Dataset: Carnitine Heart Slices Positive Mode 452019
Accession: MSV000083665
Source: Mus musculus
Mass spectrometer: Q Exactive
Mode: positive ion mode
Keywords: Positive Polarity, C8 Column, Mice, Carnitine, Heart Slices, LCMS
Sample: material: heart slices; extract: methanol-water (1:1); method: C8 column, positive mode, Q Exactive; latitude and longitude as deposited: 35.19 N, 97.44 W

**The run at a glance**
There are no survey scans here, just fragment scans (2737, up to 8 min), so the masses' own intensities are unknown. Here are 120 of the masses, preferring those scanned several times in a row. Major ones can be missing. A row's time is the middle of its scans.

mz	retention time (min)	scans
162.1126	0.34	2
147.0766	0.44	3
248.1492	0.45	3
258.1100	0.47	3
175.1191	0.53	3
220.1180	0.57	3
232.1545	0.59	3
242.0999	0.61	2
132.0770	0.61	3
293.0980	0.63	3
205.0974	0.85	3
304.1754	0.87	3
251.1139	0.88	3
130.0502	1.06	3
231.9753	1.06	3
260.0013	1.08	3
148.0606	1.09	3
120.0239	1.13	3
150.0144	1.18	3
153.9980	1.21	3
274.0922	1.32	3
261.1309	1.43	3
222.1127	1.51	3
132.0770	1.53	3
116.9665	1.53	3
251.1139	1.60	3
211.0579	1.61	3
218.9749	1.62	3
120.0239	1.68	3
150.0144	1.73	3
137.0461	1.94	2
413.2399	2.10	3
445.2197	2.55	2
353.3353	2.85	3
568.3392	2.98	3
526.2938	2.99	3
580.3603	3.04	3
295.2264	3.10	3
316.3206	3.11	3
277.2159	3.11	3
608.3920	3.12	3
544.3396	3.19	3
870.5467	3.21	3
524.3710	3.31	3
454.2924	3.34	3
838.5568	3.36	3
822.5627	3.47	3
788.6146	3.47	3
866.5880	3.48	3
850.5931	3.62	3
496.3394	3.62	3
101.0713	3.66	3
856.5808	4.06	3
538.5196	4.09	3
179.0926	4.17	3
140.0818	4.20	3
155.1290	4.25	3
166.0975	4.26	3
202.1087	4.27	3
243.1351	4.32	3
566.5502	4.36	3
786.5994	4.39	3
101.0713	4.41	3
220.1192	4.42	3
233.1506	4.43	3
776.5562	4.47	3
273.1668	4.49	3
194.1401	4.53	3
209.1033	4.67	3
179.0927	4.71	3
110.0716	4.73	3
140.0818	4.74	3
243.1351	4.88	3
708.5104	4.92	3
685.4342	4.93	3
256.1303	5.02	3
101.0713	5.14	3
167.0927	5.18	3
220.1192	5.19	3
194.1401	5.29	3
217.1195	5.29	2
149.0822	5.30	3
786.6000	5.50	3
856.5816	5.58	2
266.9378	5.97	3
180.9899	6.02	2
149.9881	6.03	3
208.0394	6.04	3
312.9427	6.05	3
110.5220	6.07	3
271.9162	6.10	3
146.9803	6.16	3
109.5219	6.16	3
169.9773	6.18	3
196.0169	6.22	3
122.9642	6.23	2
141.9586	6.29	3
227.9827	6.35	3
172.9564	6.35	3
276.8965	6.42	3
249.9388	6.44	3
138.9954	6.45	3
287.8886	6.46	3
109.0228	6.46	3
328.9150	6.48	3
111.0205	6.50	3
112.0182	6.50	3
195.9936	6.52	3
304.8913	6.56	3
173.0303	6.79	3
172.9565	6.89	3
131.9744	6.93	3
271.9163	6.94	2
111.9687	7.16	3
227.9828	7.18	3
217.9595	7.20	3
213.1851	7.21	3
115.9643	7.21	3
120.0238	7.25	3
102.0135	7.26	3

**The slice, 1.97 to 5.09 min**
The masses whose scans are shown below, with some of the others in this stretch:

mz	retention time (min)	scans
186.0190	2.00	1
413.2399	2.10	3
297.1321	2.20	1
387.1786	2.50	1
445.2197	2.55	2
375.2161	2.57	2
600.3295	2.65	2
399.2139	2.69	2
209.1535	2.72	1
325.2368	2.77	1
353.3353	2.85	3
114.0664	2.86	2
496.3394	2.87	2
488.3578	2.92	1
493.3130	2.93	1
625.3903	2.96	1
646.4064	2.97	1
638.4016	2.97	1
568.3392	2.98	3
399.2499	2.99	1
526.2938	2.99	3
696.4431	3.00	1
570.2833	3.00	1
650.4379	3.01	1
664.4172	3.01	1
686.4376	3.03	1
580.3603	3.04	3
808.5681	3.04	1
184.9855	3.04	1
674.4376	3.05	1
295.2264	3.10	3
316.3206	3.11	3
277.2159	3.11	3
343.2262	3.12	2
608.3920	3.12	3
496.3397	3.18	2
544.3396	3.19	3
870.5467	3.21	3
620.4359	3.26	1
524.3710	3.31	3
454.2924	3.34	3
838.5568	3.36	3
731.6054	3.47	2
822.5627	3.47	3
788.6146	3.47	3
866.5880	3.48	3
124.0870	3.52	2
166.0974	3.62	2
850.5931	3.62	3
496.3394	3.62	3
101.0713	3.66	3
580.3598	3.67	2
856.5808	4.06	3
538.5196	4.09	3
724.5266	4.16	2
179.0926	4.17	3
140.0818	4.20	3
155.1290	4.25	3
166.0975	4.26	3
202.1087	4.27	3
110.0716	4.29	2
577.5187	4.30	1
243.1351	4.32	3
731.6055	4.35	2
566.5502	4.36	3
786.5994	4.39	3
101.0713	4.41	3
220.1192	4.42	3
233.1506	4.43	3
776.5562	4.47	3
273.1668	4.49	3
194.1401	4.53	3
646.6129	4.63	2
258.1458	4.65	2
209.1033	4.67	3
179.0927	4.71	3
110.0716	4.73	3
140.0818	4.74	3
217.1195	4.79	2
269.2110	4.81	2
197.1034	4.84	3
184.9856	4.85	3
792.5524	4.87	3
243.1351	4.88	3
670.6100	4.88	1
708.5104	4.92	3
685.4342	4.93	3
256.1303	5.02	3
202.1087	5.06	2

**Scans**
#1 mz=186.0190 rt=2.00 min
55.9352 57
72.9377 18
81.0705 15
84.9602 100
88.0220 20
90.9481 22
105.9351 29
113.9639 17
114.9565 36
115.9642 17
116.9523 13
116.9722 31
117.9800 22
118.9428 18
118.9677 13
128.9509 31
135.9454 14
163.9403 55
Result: Likely inorganic or metal-containing ion. (p = 0.80)

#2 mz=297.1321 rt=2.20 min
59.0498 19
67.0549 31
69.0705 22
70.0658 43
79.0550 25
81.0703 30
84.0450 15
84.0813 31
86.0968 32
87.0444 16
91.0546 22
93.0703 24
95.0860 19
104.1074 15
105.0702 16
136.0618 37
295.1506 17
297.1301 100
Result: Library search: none. Formula: undetermined. Low-mass fragments fit 105.0702 C8H9+, 104.1074 C5H14NO+, 95.0860 C7H11+, 93.0703 C7H9+, 91.0546 C7H7+, 87.0444 C4H7O2+, 86.0968 C5H12N+, 84.0813 C5H10N+, 84.0450 C4H6NO+, 81.0703 C6H9+, 79.0550 C6H7+, 70.0658 C4H8N+, 69.0705 C5H9+, 67.0549 C5H7+, 59.0498 C3H7O+.

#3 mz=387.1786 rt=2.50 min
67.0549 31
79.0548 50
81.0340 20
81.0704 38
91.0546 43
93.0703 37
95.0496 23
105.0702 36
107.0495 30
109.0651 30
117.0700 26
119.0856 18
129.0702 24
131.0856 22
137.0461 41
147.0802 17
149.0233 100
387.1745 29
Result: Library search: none. Formula: undetermined. Low-mass fragments fit 137.0461 C5H5N4O+, 131.0856 C10H11+, 129.0702 C10H9+, 119.0856 C9H11+, 117.0700 C9H9+, 109.0651 C7H9O+, 107.0495 C7H7O+, 105.0702 C8H9+, 95.0496 C6H7O+, 93.0703 C7H9+, 91.0546 C7H7+, 81.0704 C6H9+, 81.0340 C5H5O+, 79.0548 C6H7+, 67.0549 C5H7+.

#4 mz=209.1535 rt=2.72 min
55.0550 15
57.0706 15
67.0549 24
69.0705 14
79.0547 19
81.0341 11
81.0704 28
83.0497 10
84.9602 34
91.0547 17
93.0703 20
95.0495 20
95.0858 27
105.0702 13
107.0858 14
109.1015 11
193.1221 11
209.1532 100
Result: Composition C13H21O2+; not identified further. (p = 1.00).
Assigned peaks: m/z 209.1532 C13H21O2+ precursor; m/z 193.1221 C12H17O2+; m/z 109.1015 C8H13+; m/z 107.0858 C8H11+; m/z 105.0702 C8H9+; m/z 95.0858 C7H11+; m/z 95.0495 C6H7O+; m/z 93.0703 C7H9+; m/z 91.0547 C7H7+; m/z 83.0497 C5H7O+; m/z 81.0704 C6H9+; m/z 81.0341 C5H5O+; m/z 79.0547 C6H7+; m/z 69.0705 C5H9+; m/z 67.0549 C5H7+; m/z 57.0706 C4H9+; m/z 55.0550 C4H7+

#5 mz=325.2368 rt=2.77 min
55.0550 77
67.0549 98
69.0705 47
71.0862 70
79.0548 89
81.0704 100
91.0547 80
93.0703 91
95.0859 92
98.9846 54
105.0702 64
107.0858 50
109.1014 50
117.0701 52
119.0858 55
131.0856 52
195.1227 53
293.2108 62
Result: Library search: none. Formula: undetermined. Neutral losses: CH4O to 293.2108. Low-mass fragments fit 119.0858 C9H11+, 117.0701 C9H9+, 109.1014 C8H13+, 107.0858 C8H11+, 105.0702 C8H9+, 95.0859 C7H11+, 93.0703 C7H9+, 91.0547 C7H7+, 81.0704 C6H9+, 79.0548 C6H7+, 71.0862 C5H11+, 69.0705 C5H9+, 67.0549 C5H7+, 55.0550 C4H7+.

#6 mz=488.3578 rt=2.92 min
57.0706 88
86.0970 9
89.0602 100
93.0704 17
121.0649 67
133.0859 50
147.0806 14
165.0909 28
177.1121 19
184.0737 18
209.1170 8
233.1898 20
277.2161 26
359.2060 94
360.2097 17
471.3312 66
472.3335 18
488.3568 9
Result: [M+NH4]+ of C26H46O7, probably CC(C)(C)CC(C)(C)c1ccc(OCCOCCOCCOCCOCCOCCO)cc1. (p = 0.77). Likely class: Benzene and substituted derivatives.
Assigned peaks: m/z 488.3568 C26H50NO7+ precursor; m/z 471.3312 C26H47O7+; m/z 233.1898 C16H25O+ (*CCOc1ccc(C(C)(C)CC(C)(C)C)cc1); m/z 209.1170 C12H17O3+; m/z 165.0909 C10H13O2+; m/z 147.0806 C10H11O+; m/z 121.0649 C8H9O+; m/z 93.0704 C7H9+; m/z 57.0706 C4H9+ (*C(C)(C)C)
Possible structures for C26H46O7 [M+NH4]+ (probability): 77% CC(C)(C)CC(C)(C)c1ccc(OCCOCCOCCOCCOCCOCCO)cc1; 23% other

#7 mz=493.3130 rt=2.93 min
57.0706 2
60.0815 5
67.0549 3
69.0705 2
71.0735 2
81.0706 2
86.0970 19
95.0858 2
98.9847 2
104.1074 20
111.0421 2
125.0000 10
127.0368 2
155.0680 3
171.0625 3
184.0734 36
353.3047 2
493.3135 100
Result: Comes out with scan 6, and the two masses fit one molecule, C26H46O7, as [M+NH4]+ there and [M+Na]+ here. Without that clue: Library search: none. Formula: undetermined. Low-mass fragments fit 104.1074 C5H14NO+, 86.0970 C5H12N+, 81.0706 C6H9+, 69.0705 C5H9+, 67.0549 C5H7+, 60.0815 C3H10N+, 57.0706 C4H9+.

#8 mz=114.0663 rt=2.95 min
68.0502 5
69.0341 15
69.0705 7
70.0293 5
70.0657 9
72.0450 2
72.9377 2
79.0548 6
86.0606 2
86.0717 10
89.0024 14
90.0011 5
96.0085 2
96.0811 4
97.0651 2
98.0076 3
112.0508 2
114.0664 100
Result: Ion C4H8N3O+, likely [M+H]+ of C4H7N3O; structure open.

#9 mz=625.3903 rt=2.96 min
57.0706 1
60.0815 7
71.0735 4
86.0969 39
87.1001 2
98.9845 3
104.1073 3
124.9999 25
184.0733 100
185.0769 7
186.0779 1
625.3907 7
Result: Tentatively the lipid PC 22:1;O2 (C30H58NO10P, [M+H]+). The selected precursor is its M+1 isotope peak. (p = 0.80)

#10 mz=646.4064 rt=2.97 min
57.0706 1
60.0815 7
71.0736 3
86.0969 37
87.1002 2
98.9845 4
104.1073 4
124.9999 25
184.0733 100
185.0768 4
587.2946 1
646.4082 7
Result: Tentative composition C33H61NO9P+.
Assigned peaks: m/z 646.4082 C33H61NO9P+ precursor; m/z 184.0733 C5H15NO4P+; m/z 124.9999 C2H6O4P+; m/z 86.0969 C5H12N+; m/z 60.0815 C3H10N+

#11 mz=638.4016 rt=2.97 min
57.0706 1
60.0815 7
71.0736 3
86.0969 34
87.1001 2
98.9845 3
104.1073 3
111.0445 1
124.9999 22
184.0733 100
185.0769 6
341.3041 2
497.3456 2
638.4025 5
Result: Tentatively the lipid PC 23:1;O2 (C31H60NO10P, [M+H]+). (p = 0.64).
Assigned peaks: m/z 638.4025 C31H61NO10P+ precursor; m/z 184.0733 C5H15NO4P+; m/z 124.9999 C2H6O4P+; m/z 86.0969 C5H12N+; m/z 60.0815 C3H10N+

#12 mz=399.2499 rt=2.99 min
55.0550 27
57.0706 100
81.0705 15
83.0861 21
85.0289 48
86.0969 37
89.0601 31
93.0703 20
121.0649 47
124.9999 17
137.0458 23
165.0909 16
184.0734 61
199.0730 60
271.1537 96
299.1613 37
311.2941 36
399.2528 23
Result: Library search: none. Formula: undetermined. Low-mass fragments fit 121.0649 C8H9O+, 93.0703 C7H9+, 89.0601 C4H9O2+, 86.0969 C5H12N+, 85.0289 C4H5O2+, 83.0861 C6H11+, 81.0705 C6H9+, 57.0706 C4H9+, 55.0550 C4H7+.

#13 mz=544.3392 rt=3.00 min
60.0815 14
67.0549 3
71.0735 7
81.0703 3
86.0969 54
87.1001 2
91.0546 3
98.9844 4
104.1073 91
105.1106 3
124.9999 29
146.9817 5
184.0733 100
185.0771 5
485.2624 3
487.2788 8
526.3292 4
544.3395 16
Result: Tentatively the lipid LPC 20:4 (C28H50NO7P, [M+H]+). (p = 0.62).
Assigned peaks: m/z 544.3395 C28H51NO7P+ precursor; m/z 184.0733 C5H15NO4P+; m/z 124.9999 C2H6O4P+; m/z 104.1073 C5H14NO+; m/z 98.9844 H4O4P+; m/z 86.0969 C5H12N+; m/z 60.0815 C3H10N+

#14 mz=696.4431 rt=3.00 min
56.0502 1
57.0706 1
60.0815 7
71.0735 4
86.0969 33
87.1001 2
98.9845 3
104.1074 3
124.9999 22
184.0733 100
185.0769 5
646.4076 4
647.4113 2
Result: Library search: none. Formula: undetermined. Low-mass fragments fit 86.0969 C5H12N+, 60.0815 C3H10N+.

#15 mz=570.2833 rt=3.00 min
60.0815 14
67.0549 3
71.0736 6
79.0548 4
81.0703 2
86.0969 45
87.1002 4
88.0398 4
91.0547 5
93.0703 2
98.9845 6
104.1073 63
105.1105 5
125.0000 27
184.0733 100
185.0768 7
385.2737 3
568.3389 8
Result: Tentatively the lipid LPS 22:6 (C28H44NO9P, [M+H]+). This scan alone may not settle the call. (p = 0.53).
Assigned peaks: m/z 184.0733 C5H15NO4P+; m/z 125.0000 C2H6O4P+; m/z 104.1073 C5H14NO+; m/z 98.9845 H4O4P+; m/z 91.0547 C7H7+; m/z 86.0969 C5H12N+; m/z 60.0815 C3H10N+

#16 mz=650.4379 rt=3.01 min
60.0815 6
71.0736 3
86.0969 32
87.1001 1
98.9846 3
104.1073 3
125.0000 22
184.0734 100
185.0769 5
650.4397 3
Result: Probably PC 25:1;O, C33H65NO9P, as [M]+. (p = 0.70).
Assigned peaks: m/z 650.4397 C33H65NO9P+ precursor; m/z 184.0734 C5H15NO4P+; m/z 125.0000 C2H6O4P+; m/z 86.0969 C5H12N+; m/z 60.0815 C3H10N+

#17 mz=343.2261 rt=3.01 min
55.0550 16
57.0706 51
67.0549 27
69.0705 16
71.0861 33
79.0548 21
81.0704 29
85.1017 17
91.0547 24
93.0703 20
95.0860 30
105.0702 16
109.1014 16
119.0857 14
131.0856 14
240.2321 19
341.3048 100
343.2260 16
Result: Composition C22H31O3+; not identified further. (p = 0.92).
Assigned peaks: m/z 343.2260 C22H31O3+ precursor; m/z 131.0856 C10H11+; m/z 119.0857 C9H11+; m/z 109.1014 C8H13+; m/z 105.0702 C8H9+; m/z 95.0860 C7H11+; m/z 93.0703 C7H9+; m/z 91.0547 C7H7+; m/z 85.1017 C6H13+; m/z 81.0704 C6H9+; m/z 79.0548 C6H7+; m/z 71.0861 C5H11+; m/z 69.0705 C5H9+; m/z 67.0549 C5H7+; m/z 57.0706 C4H9+; m/z 55.0550 C4H7+

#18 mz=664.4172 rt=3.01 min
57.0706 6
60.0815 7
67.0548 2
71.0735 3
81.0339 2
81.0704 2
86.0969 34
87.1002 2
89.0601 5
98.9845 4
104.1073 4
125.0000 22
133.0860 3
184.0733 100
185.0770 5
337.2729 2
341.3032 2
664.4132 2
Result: Tentative composition C33H63NO10P+.
Assigned peaks: m/z 664.4132 C33H63NO10P+ precursor; m/z 184.0733 C5H15NO4P+; m/z 125.0000 C2H6O4P+; m/z 98.9845 H4O4P+; m/z 89.0601 C4H9O2+; m/z 86.0969 C5H12N+; m/z 60.0815 C3H10N+; m/z 57.0706 C4H9+

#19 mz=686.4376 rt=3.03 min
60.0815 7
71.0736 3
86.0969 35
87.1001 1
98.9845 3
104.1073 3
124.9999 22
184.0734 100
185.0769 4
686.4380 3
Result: Tentative composition C36H65NO9P+. (p = 0.63).
Assigned peaks: m/z 686.4380 C36H65NO9P+ precursor; m/z 184.0734 C5H15NO4P+; m/z 124.9999 C2H6O4P+; m/z 86.0969 C5H12N+; m/z 60.0815 C3H10N+

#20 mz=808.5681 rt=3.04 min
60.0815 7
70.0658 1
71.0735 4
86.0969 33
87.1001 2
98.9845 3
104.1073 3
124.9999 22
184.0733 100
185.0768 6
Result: Tentatively CCCCCCCCCCCCCCCC(=O)OCC(COP(=O)([O-])OCC[N+](C)(C)C)OC(=O)CCCCCCCC1OOC(CCCCCCCC)O1 or a related isomer (C42H82NO11P, [M+H]+). (p = 0.53). Likely class: Glycerophospholipids.
Assigned peaks: m/z 184.0733 C5H15NO4P+; m/z 124.9999 C2H6O4P+; m/z 86.0969 C5H12N+; m/z 60.0815 C3H10N+
Possible structures for C42H82NO11P [M+H]+ (probability): 33% CCCCCCCCCCCCCCCC(=O)OCC(COP(=O)([O-])OCC[N+](C)(C)C)OC(=O)CCCCCCCC1OOC(CCCCCCCC)O1; 67% other

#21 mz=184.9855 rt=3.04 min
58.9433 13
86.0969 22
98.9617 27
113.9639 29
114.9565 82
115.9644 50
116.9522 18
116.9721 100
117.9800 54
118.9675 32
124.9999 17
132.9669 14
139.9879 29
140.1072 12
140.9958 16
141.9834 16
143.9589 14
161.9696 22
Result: Likely inorganic or metal-containing ion. (p = 0.80)

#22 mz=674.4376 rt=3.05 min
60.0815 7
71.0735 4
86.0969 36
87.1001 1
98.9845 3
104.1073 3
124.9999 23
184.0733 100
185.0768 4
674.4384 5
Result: Tentative composition C35H65NO9P+. (p = 0.90). Likely class: Glycerophospholipids.
Assigned peaks: m/z 674.4384 C35H65NO9P+ precursor; m/z 184.0733 C5H15NO4P+; m/z 124.9999 C2H6O4P+; m/z 86.0969 C5H12N+; m/z 60.0815 C3H10N+

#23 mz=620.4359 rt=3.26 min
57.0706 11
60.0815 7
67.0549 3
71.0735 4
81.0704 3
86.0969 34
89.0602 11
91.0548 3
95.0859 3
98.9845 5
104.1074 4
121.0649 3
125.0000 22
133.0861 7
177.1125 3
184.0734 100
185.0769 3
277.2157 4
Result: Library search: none. Formula: undetermined. Low-mass fragments fit 133.0861 C6H13O3+, 89.0602 C4H9O2+, 86.0969 C5H12N+, 60.0815 C3H10N+, 57.0706 C4H9+.

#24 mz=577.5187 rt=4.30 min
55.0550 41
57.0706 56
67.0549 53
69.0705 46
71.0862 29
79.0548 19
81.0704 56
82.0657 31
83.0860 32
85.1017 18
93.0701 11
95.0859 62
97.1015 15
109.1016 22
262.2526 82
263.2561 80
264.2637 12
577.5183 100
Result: Composition C37H69O4+; not identified further. (p = 0.97). Likely class: Glycerolipids.
Assigned peaks: m/z 577.5183 C37H69O4+ precursor; m/z 109.1016 C8H13+; m/z 97.1015 C7H13+; m/z 95.0859 C7H11+; m/z 93.0701 C7H9+; m/z 85.1017 C6H13+; m/z 83.0860 C6H11+; m/z 81.0704 C6H9+; m/z 79.0548 C6H7+; m/z 71.0862 C5H11+; m/z 69.0705 C5H9+; m/z 67.0549 C5H7+; m/z 57.0706 C4H9+; m/z 55.0550 C4H7+

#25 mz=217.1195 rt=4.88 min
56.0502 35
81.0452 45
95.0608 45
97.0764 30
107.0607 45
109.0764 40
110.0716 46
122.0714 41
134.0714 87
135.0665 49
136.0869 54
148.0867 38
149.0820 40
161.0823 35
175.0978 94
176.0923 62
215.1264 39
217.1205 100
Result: Tentative composition C10H13N6+. (p = 0.53).
Assigned peaks: m/z 217.1205 C10H13N6+ precursor; m/z 175.0978 C9H11N4+; m/z 161.0823 C8H9N4+; m/z 149.0820 C7H9N4+; m/z 148.0867 C8H10N3+; m/z 136.0869 C7H10N3+; m/z 135.0665 C6H7N4+; m/z 134.0714 C7H8N3+; m/z 122.0714 C6H8N3+; m/z 110.0716 C5H8N3+; m/z 109.0764 C6H9N2+; m/z 107.0607 C6H7N2+; m/z 97.0764 C5H9N2+; m/z 95.0608 C5H7N2+; m/z 81.0452 C4H5N2+; m/z 56.0502 C3H6N+

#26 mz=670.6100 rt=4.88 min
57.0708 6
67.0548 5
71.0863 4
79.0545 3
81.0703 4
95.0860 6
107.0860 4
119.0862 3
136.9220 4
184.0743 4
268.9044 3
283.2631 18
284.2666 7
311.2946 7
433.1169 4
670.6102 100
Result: Probably Cer 42:2;O2, C42H81NO3, as [M+Na]+. This ion alone may not settle the call. (p = 0.88).
Assigned peaks: m/z 670.6102 C42H81NNaO3+ precursor; m/z 311.2946 C20H39O2+; m/z 283.2631 C18H35O2+; m/z 119.0862 C9H11+; m/z 107.0860 C8H11+; m/z 95.0860 C7H11+; m/z 81.0703 C6H9+; m/z 79.0545 C6H7+; m/z 71.0863 C5H11+; m/z 67.0548 C5H7+; m/z 57.0708 C4H9+

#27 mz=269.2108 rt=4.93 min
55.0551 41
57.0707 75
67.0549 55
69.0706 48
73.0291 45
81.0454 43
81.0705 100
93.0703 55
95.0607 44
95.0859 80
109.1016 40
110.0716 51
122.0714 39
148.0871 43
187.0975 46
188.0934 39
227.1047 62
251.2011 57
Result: Composition C16H29O3+; not identified further.

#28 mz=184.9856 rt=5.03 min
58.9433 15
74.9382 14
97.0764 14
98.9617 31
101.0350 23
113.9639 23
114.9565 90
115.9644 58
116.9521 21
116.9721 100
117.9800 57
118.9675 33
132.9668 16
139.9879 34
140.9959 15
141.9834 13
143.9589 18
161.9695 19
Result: Likely inorganic or metal-containing ion. (p = 0.80)

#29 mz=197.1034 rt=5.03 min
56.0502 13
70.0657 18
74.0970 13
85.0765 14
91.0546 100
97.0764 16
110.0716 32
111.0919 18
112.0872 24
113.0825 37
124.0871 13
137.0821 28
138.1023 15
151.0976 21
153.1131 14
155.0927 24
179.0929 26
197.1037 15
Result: Ion C8H13N4O2+, likely [M+H]+ of C8H12N4O2; structure open. This scan alone may not settle the call. (p = 0.79).
Assigned peaks: m/z 197.1037 C8H13N4O2+ precursor; m/z 179.0929 C8H11N4O+; m/z 155.0927 C6H11N4O+; m/z 153.1131 C7H13N4+; m/z 151.0976 C7H11N4+; m/z 138.1023 C7H12N3+; m/z 137.0821 C6H9N4+; m/z 124.0871 C6H10N3+; m/z 113.0825 C4H9N4+; m/z 112.0872 C5H10N3+; m/z 111.0919 C6H11N2+; m/z 110.0716 C5H8N3+; m/z 97.0764 C5H9N2+; m/z 85.0765 C4H9N2+; m/z 70.0657 C4H8N+; m/z 56.0502 C3H6N+

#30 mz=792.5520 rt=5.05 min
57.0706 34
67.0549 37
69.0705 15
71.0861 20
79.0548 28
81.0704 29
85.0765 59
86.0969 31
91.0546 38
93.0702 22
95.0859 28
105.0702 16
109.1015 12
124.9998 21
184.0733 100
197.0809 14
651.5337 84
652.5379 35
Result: Tentative composition C45H79NO8P+. (p = 0.88). Likely class: Glycerophospholipids.
Assigned peaks: m/z 197.0809 C10H13O4+; m/z 184.0733 C5H15NO4P+; m/z 124.9998 C2H6O4P+; m/z 109.1015 C8H13+; m/z 105.0702 C8H9+; m/z 95.0859 C7H11+; m/z 93.0702 C7H9+; m/z 91.0546 C7H7+; m/z 86.0969 C5H12N+; m/z 81.0704 C6H9+; m/z 79.0548 C6H7+; m/z 71.0861 C5H11+; m/z 69.0705 C5H9+; m/z 67.0549 C5H7+; m/z 57.0706 C4H9+

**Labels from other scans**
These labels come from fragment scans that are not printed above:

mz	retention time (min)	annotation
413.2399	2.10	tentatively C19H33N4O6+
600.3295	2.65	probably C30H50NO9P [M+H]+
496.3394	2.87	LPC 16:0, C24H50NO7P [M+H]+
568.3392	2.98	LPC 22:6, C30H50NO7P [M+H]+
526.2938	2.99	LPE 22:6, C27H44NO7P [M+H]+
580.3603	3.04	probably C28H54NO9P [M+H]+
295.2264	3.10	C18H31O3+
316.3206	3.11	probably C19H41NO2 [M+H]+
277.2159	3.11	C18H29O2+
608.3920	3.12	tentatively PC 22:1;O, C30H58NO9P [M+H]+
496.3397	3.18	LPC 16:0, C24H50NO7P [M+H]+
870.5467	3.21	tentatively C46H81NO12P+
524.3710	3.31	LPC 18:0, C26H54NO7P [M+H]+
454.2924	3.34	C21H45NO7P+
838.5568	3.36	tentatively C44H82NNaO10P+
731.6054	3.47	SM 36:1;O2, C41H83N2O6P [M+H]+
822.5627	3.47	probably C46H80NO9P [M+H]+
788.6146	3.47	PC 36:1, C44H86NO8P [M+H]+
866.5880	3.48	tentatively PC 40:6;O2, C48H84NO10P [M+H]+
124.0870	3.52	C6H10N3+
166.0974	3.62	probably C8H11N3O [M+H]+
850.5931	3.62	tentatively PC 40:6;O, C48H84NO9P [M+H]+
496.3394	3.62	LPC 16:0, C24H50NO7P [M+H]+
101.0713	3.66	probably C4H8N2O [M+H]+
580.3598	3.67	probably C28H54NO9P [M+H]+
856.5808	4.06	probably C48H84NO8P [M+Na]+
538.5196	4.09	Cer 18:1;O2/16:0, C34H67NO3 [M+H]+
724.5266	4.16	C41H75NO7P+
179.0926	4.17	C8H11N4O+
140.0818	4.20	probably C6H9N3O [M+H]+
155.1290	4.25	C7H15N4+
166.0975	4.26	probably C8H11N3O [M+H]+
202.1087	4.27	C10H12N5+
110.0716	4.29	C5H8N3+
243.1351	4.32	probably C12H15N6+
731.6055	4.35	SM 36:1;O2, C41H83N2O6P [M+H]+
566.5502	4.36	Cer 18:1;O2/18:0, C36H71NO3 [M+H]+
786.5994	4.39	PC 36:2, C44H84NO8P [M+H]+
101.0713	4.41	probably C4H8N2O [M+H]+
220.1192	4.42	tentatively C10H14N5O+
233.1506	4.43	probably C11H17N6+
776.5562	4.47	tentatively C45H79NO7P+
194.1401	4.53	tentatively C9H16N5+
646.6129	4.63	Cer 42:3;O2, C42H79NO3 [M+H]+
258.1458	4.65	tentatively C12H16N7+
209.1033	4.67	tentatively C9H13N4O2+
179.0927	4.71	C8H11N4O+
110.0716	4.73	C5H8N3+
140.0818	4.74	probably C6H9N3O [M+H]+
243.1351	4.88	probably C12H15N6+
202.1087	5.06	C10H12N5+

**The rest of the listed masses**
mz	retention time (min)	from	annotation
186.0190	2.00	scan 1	probably an inorganic or metal-containing ion
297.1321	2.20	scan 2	unknown
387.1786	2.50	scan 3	unknown
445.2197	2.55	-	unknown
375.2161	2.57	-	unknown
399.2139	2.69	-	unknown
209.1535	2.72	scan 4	C13H21O2+
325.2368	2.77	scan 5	unknown
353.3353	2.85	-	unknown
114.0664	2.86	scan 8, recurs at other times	probably C4H7N3O [M+H]+ (perhaps background, or a peak's tail)
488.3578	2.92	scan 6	likely CC(C)(C)CC(C)(C)c1ccc(OCCOCCOCCOCCOCCOCCO)cc1, C26H46O7 [M+NH4]+, usually a lab contaminant
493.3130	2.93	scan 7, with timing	probably [M+Na]+ of the molecule that gives 488.3578 (C26H46O7), usually a lab contaminant
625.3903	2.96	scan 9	perhaps an isotope peak of C30H59NO10P+
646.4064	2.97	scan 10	tentatively C33H61NO9P+
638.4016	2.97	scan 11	tentatively PC 23:1;O2, C31H60NO10P [M+H]+
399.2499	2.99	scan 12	unknown
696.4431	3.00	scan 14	unknown
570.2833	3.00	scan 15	tentatively LPS 22:6, C28H44NO9P [M+H]+
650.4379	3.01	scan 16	likely PC 25:1;O, C33H65NO9P [M]+
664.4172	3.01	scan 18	tentatively C33H63NO10P+
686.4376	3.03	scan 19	tentatively C36H65NO9P+
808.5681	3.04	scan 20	tentatively CCCCCCCCCCCCCCCC(=O)OCC(COP(=O)([O-])OCC[N+](C)(C)C)OC(=O)CCCCCCCC1OOC(CCCCCCCC)O1 or an isomer, C42H82NO11P [M+H]+
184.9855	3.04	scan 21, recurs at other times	probably an inorganic or metal-containing ion (perhaps background, or a peak's tail)
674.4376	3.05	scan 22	tentatively C35H65NO9P+
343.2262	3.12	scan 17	C22H31O3+
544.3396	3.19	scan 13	tentatively LPC 20:4, C28H50NO7P [M+H]+
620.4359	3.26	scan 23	unknown
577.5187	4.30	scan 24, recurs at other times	C37H69O4+ (perhaps background, or a peak's tail)
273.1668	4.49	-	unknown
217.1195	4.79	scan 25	tentatively C10H13N6+
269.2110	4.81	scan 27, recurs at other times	probably C16H29O3+ (perhaps background, or a peak's tail)
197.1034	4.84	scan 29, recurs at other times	probably C8H12N4O2 [M+H]+ (perhaps background, or a peak's tail)
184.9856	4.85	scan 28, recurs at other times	probably an inorganic or metal-containing ion (perhaps background, or a peak's tail)
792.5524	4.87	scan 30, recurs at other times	tentatively C45H79NO8P+ (perhaps background, or a peak's tail)
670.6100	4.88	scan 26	likely Cer 42:2;O2, C42H81NO3 [M+Na]+
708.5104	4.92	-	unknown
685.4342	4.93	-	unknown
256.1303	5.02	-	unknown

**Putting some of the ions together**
- At 2.92 min, 2 masses probably come from one molecule, likely CC(C)(C)CC(C)(C)c1ccc(OCCOCCOCCOCCOCCOCCO)cc1 (C26H46O7), usually a lab contaminant: 488.3578 [M+NH4]+ and 493.3130 [M+Na]+.